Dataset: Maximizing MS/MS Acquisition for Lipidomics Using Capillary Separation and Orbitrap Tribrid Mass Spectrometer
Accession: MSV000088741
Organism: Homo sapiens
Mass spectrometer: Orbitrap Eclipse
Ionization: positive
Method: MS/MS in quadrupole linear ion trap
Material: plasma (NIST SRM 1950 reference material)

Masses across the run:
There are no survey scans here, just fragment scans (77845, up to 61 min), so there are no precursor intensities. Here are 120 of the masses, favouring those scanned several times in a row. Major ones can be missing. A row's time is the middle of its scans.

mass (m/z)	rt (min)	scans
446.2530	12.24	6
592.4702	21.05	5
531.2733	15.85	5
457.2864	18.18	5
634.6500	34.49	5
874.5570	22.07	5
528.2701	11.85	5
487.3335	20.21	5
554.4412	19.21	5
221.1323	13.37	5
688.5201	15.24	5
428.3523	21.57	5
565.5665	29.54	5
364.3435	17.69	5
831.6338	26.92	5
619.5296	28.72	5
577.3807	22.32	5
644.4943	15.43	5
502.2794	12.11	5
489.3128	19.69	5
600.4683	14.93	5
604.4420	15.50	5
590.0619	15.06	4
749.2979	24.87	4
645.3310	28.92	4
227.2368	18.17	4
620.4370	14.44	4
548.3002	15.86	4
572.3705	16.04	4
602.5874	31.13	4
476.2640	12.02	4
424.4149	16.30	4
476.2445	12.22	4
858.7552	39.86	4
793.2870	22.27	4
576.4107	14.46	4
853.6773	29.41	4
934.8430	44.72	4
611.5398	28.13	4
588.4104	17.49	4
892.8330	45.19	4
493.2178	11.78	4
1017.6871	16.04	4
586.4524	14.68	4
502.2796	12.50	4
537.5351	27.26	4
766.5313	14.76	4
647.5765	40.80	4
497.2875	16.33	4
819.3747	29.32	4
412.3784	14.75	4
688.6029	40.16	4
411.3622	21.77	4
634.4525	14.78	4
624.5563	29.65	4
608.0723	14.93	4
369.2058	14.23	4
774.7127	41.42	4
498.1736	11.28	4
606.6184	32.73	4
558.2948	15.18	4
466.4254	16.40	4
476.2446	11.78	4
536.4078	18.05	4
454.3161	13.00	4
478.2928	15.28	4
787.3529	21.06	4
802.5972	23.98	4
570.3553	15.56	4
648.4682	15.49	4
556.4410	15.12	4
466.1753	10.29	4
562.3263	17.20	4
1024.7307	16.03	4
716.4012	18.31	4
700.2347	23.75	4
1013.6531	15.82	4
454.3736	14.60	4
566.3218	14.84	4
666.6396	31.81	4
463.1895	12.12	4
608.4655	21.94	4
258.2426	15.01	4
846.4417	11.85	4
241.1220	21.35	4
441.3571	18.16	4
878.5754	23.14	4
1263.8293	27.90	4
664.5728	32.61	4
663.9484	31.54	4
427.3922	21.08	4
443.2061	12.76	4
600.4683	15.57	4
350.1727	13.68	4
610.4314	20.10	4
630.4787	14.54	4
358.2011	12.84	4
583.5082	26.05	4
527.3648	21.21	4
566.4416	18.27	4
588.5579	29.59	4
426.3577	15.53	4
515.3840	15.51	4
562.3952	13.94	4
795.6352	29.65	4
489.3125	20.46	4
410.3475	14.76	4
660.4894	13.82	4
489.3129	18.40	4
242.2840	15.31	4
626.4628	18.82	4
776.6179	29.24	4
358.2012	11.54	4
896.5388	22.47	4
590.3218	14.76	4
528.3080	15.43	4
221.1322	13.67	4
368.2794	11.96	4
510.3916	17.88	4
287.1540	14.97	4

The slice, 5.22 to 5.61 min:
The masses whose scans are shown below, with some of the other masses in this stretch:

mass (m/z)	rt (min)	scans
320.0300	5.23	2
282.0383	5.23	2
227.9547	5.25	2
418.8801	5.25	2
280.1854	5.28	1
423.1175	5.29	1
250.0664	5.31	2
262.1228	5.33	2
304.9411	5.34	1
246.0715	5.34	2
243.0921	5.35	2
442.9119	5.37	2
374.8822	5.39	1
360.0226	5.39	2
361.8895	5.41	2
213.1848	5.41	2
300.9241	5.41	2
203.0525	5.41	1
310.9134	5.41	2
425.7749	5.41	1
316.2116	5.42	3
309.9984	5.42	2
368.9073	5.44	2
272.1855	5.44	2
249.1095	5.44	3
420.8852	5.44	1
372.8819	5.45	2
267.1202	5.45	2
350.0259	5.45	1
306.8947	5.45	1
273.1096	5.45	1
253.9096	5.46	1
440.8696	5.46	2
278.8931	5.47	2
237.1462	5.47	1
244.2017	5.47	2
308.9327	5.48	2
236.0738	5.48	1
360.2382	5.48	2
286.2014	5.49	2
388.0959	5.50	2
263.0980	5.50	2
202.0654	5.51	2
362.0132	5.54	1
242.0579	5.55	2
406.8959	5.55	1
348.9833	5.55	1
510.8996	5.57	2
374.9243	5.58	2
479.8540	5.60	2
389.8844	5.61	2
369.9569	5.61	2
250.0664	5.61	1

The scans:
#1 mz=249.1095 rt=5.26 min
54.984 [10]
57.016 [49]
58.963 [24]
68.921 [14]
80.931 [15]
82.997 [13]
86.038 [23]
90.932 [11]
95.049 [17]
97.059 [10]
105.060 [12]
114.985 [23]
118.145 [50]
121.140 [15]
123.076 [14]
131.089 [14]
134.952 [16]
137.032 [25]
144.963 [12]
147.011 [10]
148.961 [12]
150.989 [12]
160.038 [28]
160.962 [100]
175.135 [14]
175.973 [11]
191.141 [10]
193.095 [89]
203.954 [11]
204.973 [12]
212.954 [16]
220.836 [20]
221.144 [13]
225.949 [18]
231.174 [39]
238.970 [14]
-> The ion is C12H18NaO4+. Another ion of the same compound would help confirm this. Much of the strong signal is not assigned to this ion.

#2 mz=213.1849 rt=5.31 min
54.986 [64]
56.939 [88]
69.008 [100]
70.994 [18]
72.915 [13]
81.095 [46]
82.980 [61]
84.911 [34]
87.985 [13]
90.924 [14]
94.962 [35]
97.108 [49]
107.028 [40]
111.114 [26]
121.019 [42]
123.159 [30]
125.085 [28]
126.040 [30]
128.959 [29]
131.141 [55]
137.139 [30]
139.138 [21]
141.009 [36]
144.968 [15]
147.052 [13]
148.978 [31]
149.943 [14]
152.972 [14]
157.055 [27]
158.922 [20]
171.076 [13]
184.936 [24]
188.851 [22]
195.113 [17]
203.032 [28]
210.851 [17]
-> Best ion formula, uncertain: C13H25O2+. Much of the strong signal is not assigned to this ion.

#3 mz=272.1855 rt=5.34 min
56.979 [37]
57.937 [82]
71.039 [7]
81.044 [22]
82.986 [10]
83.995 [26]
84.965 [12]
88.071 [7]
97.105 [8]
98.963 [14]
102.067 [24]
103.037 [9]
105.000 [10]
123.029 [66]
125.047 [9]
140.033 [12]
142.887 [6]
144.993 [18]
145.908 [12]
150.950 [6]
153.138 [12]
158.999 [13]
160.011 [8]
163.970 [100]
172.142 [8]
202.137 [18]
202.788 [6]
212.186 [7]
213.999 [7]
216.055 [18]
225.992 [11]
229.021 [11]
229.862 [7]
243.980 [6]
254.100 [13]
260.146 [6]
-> Unknown.

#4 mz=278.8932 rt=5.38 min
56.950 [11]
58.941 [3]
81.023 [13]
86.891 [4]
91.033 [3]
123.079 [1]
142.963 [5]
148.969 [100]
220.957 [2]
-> Likely inorganic or metal-containing ion. (p = 0.65)

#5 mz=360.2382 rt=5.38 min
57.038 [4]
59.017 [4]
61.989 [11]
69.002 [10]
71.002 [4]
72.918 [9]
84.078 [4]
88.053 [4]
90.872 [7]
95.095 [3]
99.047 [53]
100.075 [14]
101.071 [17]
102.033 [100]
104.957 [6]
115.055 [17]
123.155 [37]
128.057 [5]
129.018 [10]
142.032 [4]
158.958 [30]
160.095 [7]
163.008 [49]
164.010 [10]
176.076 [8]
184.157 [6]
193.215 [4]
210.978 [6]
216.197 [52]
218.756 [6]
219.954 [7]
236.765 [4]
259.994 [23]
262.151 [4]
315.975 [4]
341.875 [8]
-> Best ion formula, uncertain: C18H34NO6+.

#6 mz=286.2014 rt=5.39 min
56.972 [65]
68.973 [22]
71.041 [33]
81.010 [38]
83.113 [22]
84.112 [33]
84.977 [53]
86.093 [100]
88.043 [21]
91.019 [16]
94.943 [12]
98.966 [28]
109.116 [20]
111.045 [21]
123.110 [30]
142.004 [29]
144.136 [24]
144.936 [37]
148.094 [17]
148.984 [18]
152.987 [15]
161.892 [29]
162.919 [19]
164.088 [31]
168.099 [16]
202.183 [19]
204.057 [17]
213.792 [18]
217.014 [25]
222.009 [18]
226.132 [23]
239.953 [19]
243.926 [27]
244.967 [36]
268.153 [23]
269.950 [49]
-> Best ion formula, uncertain: C15H28NO4+. Much of the strong signal is not assigned to this ion.

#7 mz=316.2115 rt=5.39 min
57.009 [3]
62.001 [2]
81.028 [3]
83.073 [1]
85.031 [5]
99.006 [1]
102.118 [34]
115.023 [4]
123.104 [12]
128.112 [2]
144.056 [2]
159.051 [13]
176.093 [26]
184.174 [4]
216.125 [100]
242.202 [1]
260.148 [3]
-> Best ion formula, uncertain: C16H30NO5+.

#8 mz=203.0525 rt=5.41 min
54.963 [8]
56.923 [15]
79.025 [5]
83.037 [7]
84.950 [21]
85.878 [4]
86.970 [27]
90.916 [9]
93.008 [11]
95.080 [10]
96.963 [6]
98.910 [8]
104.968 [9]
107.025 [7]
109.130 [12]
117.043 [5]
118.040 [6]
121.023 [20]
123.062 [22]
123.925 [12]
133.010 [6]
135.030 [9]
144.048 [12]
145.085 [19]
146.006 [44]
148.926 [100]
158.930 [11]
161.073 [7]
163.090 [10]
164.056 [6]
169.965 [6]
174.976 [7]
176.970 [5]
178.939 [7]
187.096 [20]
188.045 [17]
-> Unassigned.

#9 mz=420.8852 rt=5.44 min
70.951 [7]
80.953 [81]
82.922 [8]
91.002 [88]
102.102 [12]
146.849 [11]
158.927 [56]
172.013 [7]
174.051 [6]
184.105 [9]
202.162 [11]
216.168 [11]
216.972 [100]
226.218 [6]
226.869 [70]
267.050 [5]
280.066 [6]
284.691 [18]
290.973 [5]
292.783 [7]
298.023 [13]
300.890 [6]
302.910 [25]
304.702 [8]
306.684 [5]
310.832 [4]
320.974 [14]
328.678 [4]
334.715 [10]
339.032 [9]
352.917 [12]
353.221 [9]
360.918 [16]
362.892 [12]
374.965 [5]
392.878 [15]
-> Likely inorganic or metal-containing ion. (p = 0.65)

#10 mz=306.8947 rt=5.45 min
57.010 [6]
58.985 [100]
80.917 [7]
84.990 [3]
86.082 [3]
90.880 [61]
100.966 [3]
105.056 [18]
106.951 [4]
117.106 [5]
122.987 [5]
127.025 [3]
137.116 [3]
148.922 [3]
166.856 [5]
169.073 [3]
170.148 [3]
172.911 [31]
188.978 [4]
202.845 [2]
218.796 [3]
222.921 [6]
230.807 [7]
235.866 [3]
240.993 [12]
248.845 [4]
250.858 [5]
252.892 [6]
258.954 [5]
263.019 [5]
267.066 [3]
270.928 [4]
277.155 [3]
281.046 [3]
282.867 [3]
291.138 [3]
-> Likely inorganic or metal-containing ion. (p = 0.65)

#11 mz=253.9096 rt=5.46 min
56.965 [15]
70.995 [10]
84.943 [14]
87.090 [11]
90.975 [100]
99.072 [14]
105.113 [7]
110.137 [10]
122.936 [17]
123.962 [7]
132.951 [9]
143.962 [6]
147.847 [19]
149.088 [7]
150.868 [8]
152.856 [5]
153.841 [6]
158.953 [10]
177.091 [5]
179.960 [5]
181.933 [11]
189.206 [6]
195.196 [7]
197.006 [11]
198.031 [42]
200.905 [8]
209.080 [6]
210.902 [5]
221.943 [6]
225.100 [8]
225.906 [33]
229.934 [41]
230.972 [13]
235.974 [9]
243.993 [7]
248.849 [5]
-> Likely inorganic or metal-containing ion. (p = 0.65)

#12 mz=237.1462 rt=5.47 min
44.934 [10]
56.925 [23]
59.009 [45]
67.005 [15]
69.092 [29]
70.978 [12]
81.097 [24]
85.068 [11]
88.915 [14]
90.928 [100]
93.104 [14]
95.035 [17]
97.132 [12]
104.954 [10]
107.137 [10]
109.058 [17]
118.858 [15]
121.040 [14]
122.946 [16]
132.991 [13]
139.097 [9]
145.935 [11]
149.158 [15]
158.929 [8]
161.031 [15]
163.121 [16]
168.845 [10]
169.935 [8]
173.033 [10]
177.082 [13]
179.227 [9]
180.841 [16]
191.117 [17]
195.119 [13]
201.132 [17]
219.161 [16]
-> Not annotated.

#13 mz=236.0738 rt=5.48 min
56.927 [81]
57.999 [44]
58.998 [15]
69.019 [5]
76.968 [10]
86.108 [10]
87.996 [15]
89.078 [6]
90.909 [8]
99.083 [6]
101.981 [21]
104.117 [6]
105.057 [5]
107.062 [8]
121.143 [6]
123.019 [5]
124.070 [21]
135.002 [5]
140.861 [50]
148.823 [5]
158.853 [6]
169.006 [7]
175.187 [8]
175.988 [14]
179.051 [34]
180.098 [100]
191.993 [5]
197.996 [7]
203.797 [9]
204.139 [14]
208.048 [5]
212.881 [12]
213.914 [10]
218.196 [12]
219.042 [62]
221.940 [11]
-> Best ion formula, uncertain: C12H14NO2S+.

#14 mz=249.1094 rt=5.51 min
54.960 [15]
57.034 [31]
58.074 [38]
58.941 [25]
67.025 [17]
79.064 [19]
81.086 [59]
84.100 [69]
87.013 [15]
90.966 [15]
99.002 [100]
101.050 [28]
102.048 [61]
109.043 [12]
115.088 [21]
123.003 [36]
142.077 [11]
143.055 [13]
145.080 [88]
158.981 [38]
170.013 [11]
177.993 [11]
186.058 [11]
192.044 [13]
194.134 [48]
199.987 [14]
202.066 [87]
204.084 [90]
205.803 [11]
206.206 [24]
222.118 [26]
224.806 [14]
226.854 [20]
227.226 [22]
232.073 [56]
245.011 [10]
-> The ion is C12H18NaO4+. Another ion of the same compound would help confirm this. Much of the strong signal is not assigned to this ion.

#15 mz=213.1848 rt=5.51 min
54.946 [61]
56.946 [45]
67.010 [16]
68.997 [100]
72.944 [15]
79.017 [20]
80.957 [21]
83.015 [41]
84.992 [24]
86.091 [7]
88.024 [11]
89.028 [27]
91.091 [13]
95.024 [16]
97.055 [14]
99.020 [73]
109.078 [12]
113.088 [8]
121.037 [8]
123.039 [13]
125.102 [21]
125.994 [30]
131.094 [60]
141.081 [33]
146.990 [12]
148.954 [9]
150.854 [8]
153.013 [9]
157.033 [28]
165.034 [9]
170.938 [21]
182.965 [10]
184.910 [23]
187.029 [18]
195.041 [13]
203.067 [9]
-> Best ion formula, uncertain: C13H25O2+. Much of the strong signal is not assigned to this ion.

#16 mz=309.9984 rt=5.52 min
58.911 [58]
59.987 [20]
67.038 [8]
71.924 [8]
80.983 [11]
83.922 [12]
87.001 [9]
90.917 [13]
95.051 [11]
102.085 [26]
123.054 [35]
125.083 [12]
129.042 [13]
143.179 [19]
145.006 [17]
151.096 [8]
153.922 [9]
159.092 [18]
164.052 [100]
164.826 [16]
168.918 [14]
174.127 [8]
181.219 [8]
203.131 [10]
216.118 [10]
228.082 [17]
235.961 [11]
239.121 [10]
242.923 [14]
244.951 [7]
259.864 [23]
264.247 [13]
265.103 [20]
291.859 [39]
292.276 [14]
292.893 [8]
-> No annotation.

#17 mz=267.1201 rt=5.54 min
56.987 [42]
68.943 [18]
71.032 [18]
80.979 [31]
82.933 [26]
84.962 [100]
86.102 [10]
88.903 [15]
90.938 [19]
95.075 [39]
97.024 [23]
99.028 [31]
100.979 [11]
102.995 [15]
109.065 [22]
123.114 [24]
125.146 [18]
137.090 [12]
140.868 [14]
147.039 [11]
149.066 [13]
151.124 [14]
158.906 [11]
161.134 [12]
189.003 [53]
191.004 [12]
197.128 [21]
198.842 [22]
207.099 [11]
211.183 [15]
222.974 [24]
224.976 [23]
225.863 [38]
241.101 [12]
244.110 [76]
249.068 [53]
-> Mass differences fit C2H4O2 to 207.099.

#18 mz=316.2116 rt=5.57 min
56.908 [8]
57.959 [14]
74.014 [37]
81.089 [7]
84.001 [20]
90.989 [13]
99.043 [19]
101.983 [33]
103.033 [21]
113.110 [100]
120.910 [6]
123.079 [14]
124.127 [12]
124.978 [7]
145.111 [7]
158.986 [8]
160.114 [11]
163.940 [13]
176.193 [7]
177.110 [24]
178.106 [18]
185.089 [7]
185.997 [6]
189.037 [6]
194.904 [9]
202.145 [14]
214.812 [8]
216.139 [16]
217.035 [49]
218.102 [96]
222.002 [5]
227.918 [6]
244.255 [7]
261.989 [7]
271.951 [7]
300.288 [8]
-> The ion is C16H30NO5+. A better scan would help confirm this. Much of the strong signal is not assigned to this ion.

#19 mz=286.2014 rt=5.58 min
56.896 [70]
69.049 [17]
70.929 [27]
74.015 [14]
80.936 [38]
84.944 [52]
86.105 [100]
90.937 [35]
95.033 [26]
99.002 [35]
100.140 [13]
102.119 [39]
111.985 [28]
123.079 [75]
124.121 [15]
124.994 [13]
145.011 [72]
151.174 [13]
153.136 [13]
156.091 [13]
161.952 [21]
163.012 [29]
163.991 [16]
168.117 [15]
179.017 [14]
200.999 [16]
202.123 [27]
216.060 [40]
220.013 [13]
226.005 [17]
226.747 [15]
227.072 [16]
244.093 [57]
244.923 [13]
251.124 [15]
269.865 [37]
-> Best ion formula, uncertain: C15H28NO4+. Much of the strong signal is not assigned to this ion.

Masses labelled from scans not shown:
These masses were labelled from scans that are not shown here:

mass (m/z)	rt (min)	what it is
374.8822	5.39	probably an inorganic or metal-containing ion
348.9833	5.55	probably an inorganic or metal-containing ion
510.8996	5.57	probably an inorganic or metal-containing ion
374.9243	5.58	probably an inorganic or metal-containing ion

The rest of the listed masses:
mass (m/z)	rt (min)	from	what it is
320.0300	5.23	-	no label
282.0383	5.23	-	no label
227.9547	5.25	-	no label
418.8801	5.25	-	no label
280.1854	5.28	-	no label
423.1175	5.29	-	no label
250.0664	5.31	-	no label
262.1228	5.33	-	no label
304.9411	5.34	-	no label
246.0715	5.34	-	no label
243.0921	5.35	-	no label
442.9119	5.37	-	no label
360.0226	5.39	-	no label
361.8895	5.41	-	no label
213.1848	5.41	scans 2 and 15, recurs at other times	tentatively C13H25O2+ (the spectrum may be mixed) (perhaps background, or a peak's tail)
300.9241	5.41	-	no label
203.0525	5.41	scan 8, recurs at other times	no label (perhaps background, or a peak's tail)
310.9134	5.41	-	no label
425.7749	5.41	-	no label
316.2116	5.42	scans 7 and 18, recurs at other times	tentatively C16H30NO5+ (perhaps background, or a peak's tail)
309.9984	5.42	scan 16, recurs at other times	no label (perhaps background, or a peak's tail)
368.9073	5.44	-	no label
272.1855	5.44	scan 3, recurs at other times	no label (perhaps background, or a peak's tail)
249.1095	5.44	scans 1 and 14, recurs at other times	probably C12H18NaO4+ (the spectrum may be mixed) (perhaps background, or a peak's tail)
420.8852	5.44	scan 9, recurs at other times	probably an inorganic or metal-containing ion (perhaps background, or a peak's tail)
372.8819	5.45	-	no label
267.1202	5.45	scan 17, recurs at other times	no label (perhaps background, or a peak's tail)
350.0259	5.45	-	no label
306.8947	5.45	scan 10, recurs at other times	probably an inorganic or metal-containing ion (perhaps background, or a peak's tail)
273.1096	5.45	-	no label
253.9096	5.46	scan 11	probably an inorganic or metal-containing ion
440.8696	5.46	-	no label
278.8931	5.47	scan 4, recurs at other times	probably an inorganic or metal-containing ion (perhaps background, or a peak's tail)
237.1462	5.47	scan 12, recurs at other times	no label (perhaps background, or a peak's tail)
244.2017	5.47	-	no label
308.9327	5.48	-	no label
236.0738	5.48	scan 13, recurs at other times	tentatively C12H14NO2S+ (perhaps background, or a peak's tail)
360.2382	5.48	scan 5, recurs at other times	tentatively C18H34NO6+ (perhaps background, or a peak's tail)
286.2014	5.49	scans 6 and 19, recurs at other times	tentatively C15H28NO4+ (the spectrum may be mixed) (perhaps background, or a peak's tail)
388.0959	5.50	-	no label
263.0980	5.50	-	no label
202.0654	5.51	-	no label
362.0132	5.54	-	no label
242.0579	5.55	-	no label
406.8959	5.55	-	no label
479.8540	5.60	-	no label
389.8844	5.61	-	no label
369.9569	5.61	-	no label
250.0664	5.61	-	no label